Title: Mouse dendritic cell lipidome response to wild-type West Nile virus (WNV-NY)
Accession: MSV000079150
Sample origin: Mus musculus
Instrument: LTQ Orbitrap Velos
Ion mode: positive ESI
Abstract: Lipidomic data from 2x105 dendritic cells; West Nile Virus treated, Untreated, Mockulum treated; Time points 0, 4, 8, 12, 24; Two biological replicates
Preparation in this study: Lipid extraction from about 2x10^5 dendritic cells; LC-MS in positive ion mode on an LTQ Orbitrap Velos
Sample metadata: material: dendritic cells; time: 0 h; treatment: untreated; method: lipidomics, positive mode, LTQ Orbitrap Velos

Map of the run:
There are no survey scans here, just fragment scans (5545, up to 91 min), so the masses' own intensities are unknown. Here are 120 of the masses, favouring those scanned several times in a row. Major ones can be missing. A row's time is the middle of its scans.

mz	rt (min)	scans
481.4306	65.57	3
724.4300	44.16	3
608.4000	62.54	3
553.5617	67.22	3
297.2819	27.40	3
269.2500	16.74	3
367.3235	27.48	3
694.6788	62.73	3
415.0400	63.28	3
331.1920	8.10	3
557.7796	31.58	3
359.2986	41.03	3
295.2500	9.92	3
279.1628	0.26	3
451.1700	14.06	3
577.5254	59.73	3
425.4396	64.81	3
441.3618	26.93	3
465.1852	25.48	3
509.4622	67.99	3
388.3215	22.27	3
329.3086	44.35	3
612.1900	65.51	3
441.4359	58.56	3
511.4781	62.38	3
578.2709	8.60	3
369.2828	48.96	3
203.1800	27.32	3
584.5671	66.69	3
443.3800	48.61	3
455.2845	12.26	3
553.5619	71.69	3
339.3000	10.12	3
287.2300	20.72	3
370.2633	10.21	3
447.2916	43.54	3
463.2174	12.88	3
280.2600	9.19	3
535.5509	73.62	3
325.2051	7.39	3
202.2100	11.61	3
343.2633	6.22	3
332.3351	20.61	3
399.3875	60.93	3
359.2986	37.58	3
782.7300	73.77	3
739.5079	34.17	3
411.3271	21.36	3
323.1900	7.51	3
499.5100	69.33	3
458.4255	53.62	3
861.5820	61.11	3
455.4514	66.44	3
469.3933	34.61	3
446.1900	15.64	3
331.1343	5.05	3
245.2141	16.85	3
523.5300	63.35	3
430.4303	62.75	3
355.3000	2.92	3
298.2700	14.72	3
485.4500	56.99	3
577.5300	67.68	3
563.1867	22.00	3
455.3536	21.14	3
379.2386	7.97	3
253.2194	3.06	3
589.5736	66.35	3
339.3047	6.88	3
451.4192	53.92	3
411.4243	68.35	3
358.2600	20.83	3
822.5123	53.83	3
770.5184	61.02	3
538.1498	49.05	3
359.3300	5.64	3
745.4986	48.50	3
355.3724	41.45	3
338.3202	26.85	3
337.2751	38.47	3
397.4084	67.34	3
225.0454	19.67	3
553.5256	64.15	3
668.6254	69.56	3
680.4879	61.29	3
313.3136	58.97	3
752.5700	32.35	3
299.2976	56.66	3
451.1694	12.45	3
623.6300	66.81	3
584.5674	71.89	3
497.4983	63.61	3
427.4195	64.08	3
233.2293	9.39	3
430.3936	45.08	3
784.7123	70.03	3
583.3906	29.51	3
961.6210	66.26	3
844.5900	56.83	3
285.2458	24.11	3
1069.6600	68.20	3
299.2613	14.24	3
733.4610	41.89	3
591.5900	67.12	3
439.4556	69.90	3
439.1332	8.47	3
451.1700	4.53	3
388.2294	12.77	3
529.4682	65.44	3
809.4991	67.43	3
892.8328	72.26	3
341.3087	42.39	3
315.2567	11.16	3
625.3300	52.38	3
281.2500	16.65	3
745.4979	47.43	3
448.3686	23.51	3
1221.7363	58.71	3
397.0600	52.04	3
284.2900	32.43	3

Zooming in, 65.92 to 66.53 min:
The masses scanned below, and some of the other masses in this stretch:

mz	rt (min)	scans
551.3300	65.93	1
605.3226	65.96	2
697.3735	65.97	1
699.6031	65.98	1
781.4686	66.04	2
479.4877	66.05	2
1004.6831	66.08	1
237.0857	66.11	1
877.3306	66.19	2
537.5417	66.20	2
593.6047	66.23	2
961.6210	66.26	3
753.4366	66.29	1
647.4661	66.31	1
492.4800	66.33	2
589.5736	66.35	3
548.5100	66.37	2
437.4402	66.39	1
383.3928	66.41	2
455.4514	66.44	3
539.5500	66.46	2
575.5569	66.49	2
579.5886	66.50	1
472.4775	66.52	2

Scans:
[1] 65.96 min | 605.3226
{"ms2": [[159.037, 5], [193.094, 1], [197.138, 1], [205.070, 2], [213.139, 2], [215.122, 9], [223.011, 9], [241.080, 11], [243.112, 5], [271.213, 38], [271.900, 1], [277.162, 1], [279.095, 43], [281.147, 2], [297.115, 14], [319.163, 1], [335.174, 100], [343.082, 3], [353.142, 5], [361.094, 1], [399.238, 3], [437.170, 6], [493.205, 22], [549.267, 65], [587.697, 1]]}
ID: Likely Bis (2,4-di-tert-butylphenyl) pentaerythritol diphosphite, CC(C)(C)c1ccc(OP2OCC3(CO2)COP(Oc2ccc(C(C)(C)C)cc2C(C)(C)C)OC3)c(C(C)(C)C)c1 (C33H50O6P2, [M+H]+). A better scan would help confirm this. Confidence 0.71.
Possible structures for C33H50O6P2 [M+H]+ (probability): Bis (2,4-di-tert-butylphenyl) pentaerythritol diphosphite, CC(C)(C)c1ccc(OP2OCC3(CO2)COP(Oc2ccc(C(C)(C)C)cc2C(C)(C)C)OC3)c(C(C)(C)C)c1 0.71; something else 0.29
Peak formulas, by exact mass: m/z 437.170 C22H31O5P2+

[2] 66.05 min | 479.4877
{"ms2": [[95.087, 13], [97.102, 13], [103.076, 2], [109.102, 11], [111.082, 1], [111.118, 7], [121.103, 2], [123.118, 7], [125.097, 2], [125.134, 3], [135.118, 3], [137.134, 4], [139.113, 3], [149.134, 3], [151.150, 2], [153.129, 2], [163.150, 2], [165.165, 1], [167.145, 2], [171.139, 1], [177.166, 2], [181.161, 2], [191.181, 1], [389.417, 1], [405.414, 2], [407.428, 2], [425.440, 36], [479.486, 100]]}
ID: Tentative composition C32H63O2+. Confidence 0.58.
Peak formulas, by exact mass: m/z 95.087 C7H11+; m/z 97.102 C7H13+; m/z 103.076 C5H11O2+; m/z 109.102 C8H13+; m/z 111.118 C8H15+; m/z 121.103 C9H13+; m/z 123.118 C9H15+; m/z 125.097 C8H13O+; m/z 125.134 C9H17+; m/z 135.118 C10H15+; m/z 137.134 C10H17+; m/z 139.113 C9H15O+; m/z 149.134 C11H17+; m/z 151.150 C11H19+; m/z 153.129 C10H17O+; m/z 163.150 C12H19+; m/z 167.145 C11H19O+; m/z 177.166 C13H21+; m/z 181.161 C12H21O+; m/z 405.414 C28H53O+ loss of C4H10O; m/z 407.428 C28H55O+ loss of C4H8O; m/z 425.440 C28H57O2+ loss of C4H6; m/z 479.486 C32H63O2+ (precursor)

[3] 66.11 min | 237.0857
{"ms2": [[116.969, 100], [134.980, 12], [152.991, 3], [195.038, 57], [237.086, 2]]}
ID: Probably not a sample metabolite as such: calcium adduct ion, CaC8H21O3S+. A better scan would help confirm this. Confidence 0.82.

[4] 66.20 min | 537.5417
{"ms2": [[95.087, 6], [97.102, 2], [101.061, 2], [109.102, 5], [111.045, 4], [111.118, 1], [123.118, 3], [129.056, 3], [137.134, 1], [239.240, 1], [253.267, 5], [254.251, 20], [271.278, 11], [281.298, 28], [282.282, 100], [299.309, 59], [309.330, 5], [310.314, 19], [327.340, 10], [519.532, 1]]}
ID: Ion C34H69N2O2+, likely [M+H]+ of C34H68N2O2; structure open. Confidence 0.99. Likely class: Fatty Acyls.
Peak formulas, by exact mass: m/z 95.087 C7H11+; m/z 109.102 C8H13+; m/z 253.267 C16H33N2+; m/z 254.251 C16H32NO+; m/z 271.278 C16H35N2O+; m/z 281.298 C18H37N2+; m/z 282.282 C18H36NO+; m/z 299.309 C18H39N2O+; m/z 309.330 C20H41N2+; m/z 310.314 C20H40NO+; m/z 327.340 C20H43N2O+

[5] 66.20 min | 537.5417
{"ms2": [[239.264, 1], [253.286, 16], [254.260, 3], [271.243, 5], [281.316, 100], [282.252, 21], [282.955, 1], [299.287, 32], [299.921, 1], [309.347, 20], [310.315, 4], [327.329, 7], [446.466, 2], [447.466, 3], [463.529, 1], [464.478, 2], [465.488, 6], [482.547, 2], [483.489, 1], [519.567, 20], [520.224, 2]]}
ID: Composition C34H69N2O2+; not identified further. A better scan would help confirm this. Much of the strong signal is not assigned to this ion.

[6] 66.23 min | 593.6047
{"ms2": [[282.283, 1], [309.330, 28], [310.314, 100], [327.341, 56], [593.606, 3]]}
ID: Tentative composition C38H77N2O2+. A better scan would help confirm this. Confidence 0.68.
Possible structures for C38H76N2O2 [M+H]+ (probability): CCCCCCCCCCCCCCCCCC(=O)NCCNC(=O)CCCCCCCCCCCCCCCCC 0.30; something else 0.70
Peak formulas, by exact mass: m/z 309.330 C20H41N2+; m/z 310.314 C20H40NO+; m/z 327.341 C20H43N2O+; m/z 593.606 C38H77N2O2+ (precursor)

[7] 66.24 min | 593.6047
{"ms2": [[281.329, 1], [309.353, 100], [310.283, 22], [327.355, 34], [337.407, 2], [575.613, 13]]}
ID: Tentative composition C38H77N2O2+. A better scan would help confirm this. Confidence 0.77.
Peak formulas, by exact mass: m/z 309.353 C22H45+

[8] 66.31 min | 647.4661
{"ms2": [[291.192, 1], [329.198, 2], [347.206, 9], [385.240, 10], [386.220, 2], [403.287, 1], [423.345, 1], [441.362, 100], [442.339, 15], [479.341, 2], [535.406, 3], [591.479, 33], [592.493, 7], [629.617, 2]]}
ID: Tentative composition C42H64O3P+. A better scan would help confirm this. Confidence 0.82.
Peak formulas, by exact mass: m/z 441.362 C33H45+

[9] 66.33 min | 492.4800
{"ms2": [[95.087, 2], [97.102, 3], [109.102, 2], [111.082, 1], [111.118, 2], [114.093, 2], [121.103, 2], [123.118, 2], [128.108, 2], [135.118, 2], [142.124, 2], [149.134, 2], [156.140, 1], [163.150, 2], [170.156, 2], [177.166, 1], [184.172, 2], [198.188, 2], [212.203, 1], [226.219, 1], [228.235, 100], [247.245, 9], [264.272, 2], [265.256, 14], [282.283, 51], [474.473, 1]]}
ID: Ion C32H62NO2+, likely [M+H]+ of C32H61NO2; structure open. Confidence 0.80. Likely class: Fatty Acyls.
Possible structures for C32H61NO2 [M+H]+ (probability): CCCCCCCCC=CCCCCCCCC(=O)NC(=O)CCCCCCCCCCCCC (in silico) 0.20; something else 0.80
Peak formulas, by exact mass: m/z 228.235 C14H30NO+; m/z 247.245 C18H31+; m/z 265.256 C18H33O+; m/z 282.283 C18H36NO+

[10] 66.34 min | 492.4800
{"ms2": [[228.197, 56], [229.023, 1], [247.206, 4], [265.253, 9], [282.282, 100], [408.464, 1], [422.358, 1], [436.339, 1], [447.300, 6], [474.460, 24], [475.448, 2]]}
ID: Tentatively the lipid Cer 32:1;O2 (C32H63NO3, [M+H-H2O]+). Confidence 0.63.
Peak formulas, by exact mass: m/z 228.197 C13H26NO2+; m/z 265.253 C18H33O+; m/z 282.282 C18H36NO+

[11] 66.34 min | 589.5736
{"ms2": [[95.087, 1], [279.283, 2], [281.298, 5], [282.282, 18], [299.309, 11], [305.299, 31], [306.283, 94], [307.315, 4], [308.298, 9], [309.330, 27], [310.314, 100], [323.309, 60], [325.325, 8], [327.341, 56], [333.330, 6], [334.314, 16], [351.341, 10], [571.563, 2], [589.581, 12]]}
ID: Composition C38H73N2O2+; not identified further. Confidence 0.98. Likely class: Fatty Acyls.
Peak formulas, by exact mass: m/z 281.298 C18H37N2+; m/z 282.282 C18H36NO+; m/z 299.309 C18H39N2O+; m/z 305.299 C20H37N2+; m/z 306.283 C20H36NO+; m/z 307.315 C20H39N2+; m/z 308.298 C20H38NO+; m/z 309.330 C20H41N2+; m/z 310.314 C20H40NO+; m/z 323.309 C20H39N2O+; m/z 325.325 C20H41N2O+; m/z 327.341 C20H43N2O+; m/z 333.330 C22H41N2+; m/z 334.314 C22H40NO+; m/z 351.341 C22H43N2O+

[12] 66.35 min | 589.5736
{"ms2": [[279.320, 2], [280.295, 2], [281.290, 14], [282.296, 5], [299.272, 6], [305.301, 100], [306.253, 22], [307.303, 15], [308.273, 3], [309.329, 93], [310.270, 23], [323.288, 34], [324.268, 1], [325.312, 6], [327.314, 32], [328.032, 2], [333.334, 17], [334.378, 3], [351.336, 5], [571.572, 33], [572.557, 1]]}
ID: Ion C38H73N2O2+, likely [M+H]+ of C38H72N2O2; structure open. Confidence 0.88. Likely class: Fatty Acyls. A better scan would help confirm this.
Possible structures for C38H72N2O2 [M+H]+ (probability): CCCCCC=CCC=CCCCCCCCC(=O)NCCNC(=O)CCCCCCCCCCCCCCCCC (in silico) 0.17; something else 0.83
Peak formulas, by exact mass: m/z 281.290 C19H37O+; m/z 299.272 C17H35N2O2+; m/z 305.301 C20H37N2+; m/z 309.329 C20H41N2+; m/z 325.312 C21H41O2+; m/z 333.334 C22H41N2+

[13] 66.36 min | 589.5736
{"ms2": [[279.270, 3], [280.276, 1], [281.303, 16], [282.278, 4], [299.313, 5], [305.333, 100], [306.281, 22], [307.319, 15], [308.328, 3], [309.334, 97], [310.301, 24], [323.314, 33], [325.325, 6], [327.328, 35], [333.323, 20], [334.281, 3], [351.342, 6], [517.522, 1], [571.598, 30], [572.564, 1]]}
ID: Composition C38H73N2O2+; not identified further. A better scan would help confirm this. Much of the strong signal is not assigned to this ion.

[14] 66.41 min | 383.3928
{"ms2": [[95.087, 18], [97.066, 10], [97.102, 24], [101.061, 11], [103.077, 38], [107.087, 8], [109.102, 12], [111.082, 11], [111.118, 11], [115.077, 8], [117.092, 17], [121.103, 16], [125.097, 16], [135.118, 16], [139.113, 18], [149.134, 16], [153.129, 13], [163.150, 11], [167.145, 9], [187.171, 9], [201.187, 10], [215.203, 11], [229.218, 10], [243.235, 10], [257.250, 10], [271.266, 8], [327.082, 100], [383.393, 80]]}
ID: Ion C25H51O2+, likely [M+H]+ of C25H50O2; structure open. Confidence 0.87. Likely class: Fatty Acyls.
Possible structures for C25H50O2 [M+H]+ (probability): Methyl tetracosanoate, CCCCCCCCCCCCCCCCCCCCCCCC(=O)OC 0.38; something else 0.62
Peak formulas, by exact mass: m/z 95.087 C7H11+; m/z 97.066 C6H9O+; m/z 97.102 C7H13+; m/z 101.061 C5H9O2+; m/z 103.077 C5H11O2+; m/z 107.087 C8H11+; m/z 109.102 C8H13+; m/z 111.082 C7H11O+; m/z 111.118 C8H15+; m/z 115.077 C6H11O2+; m/z 117.092 C6H13O2+; m/z 121.103 C9H13+; m/z 125.097 C8H13O+; m/z 135.118 C10H15+; m/z 139.113 C9H15O+; m/z 149.134 C11H17+; m/z 153.129 C10H17O+; m/z 163.150 C12H19+; m/z 167.145 C11H19O+; m/z 187.171 C11H23O2+; m/z 201.187 C12H25O2+; m/z 215.203 C13H27O2+; m/z 229.218 C14H29O2+; m/z 243.235 C15H31O2+; m/z 257.250 C16H33O2+; m/z 271.266 C17H35O2+; m/z 383.393 C25H51O2+ (precursor)

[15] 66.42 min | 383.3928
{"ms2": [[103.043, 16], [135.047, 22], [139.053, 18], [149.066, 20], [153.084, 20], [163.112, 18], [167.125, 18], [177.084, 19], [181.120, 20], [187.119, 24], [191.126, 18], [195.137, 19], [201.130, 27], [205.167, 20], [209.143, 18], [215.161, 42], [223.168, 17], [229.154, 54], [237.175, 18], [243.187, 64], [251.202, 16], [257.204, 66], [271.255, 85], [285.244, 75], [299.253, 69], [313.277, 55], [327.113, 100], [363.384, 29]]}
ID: Tentative composition C25H51O2+. A better scan would help confirm this. Much of the strong signal is not assigned to this ion.

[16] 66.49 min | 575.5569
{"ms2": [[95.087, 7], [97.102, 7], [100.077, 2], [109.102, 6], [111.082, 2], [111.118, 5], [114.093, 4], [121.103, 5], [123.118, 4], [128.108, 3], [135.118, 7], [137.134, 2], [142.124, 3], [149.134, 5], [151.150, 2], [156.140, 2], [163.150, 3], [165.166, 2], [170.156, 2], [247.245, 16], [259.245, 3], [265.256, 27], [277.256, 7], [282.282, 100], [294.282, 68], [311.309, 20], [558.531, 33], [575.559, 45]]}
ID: Ion C37H71N2O2+, likely [M+H]+ of C37H70N2O2; structure open. Confidence 0.97.
Possible structures for C37H70N2O2 [M+H]+ (probability): N-[[[(E)-octadec-9-enoyl]amino]methyl]octadec-9-enamide, CCCCCCCCC=CCCCCCCCC(=O)NCNC(=O)CCCCCCCC=CCCCCCCCC 0.43; something else 0.57
Peak formulas, by exact mass: m/z 95.087 C7H11+; m/z 97.102 C7H13+; m/z 109.102 C8H13+; m/z 111.118 C8H15+; m/z 114.093 C6H12NO+; m/z 121.103 C9H13+; m/z 123.118 C9H15+; m/z 135.118 C10H15+; m/z 149.134 C11H17+; m/z 247.245 C18H31+; m/z 265.256 C18H33O+; m/z 277.256 C19H33O+; m/z 282.282 C18H36NO+; m/z 294.282 C19H36NO+; m/z 311.309 C19H39N2O+; m/z 558.531 C37H68NO2+ loss of NH3; m/z 575.559 C37H71N2O2+ (precursor)

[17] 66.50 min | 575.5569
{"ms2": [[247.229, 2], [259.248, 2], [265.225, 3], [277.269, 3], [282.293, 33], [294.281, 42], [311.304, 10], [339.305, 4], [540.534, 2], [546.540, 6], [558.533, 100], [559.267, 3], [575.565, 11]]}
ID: [M+H]+ of C37H70N2O2; a weak lead is N-[[[(E)-octadec-9-enoyl]amino]methyl]octadec-9-enamide, CCCCCCCCC=CCCCCCCCC(=O)NCNC(=O)CCCCCCCC=CCCCCCCCC or something close to it. A better scan would help confirm this. Confidence 0.51.
Possible structures for C37H70N2O2 [M+H]+ (probability): N-[[[(E)-octadec-9-enoyl]amino]methyl]octadec-9-enamide, CCCCCCCCC=CCCCCCCCC(=O)NCNC(=O)CCCCCCCC=CCCCCCCCC 0.39; something else 0.61
Peak formulas, by exact mass: m/z 294.281 C19H36NO+; m/z 339.305 C20H39N2O2+; m/z 558.533 C37H68NO2+ loss of NH3

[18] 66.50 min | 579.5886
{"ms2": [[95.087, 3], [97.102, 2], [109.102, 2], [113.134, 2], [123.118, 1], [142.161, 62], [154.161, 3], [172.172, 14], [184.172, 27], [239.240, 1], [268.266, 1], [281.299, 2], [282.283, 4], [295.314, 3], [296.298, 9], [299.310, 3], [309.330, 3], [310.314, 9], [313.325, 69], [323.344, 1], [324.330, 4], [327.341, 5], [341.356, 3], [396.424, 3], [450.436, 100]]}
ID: Ion C37H75N2O2+, likely [M+H]+ of C37H74N2O2; structure open. Confidence 0.95. Likely class: Fatty Acyls.
Peak formulas, by exact mass: m/z 142.161 C9H20N+; m/z 172.172 C10H22NO+; m/z 184.172 C11H22NO+; m/z 282.283 C18H36NO+; m/z 296.298 C19H38NO+; m/z 310.314 C20H40NO+; m/z 313.325 C19H41N2O+; m/z 327.341 C20H43N2O+; m/z 450.436 C29H56NO2+

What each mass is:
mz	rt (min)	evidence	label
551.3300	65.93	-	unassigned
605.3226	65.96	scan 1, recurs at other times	likely Bis (2,4-di-tert-butylphenyl) pentaerythritol diphosphite, C33H50O6P2 [M+H]+, usually a lab contaminant (perhaps background, or a peak's tail)
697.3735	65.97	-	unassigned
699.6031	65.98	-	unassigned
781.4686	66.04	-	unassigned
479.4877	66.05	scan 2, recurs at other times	tentatively C32H63O2+ (perhaps background, or a peak's tail)
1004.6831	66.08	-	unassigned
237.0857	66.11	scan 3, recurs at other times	probably a calcium adduct ion (perhaps background, or a peak's tail)
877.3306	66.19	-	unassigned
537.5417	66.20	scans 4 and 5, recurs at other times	probably C34H68N2O2 [M+H]+ (perhaps background, or a peak's tail)
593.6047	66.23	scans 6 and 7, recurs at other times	tentatively C38H77N2O2+ (perhaps background, or a peak's tail)
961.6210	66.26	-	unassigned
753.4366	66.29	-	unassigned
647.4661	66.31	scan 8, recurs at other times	tentatively C42H64O3P+ (perhaps background, or a peak's tail)
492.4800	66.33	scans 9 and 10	tentatively Cer 32:1;O2, C32H63NO3 [M+H-H2O]+
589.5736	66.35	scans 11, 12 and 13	probably C38H72N2O2 [M+H]+
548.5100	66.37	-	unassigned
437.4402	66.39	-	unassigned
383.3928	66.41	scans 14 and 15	probably C25H50O2 [M+H]+
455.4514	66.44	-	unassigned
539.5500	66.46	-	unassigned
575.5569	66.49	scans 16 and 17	tentatively N-[[[(E)-octadec-9-enoyl]amino]methyl]octadec-9-enamide or an isomer, C37H70N2O2 [M+H]+, usually a lab contaminant
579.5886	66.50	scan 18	probably C37H74N2O2 [M+H]+
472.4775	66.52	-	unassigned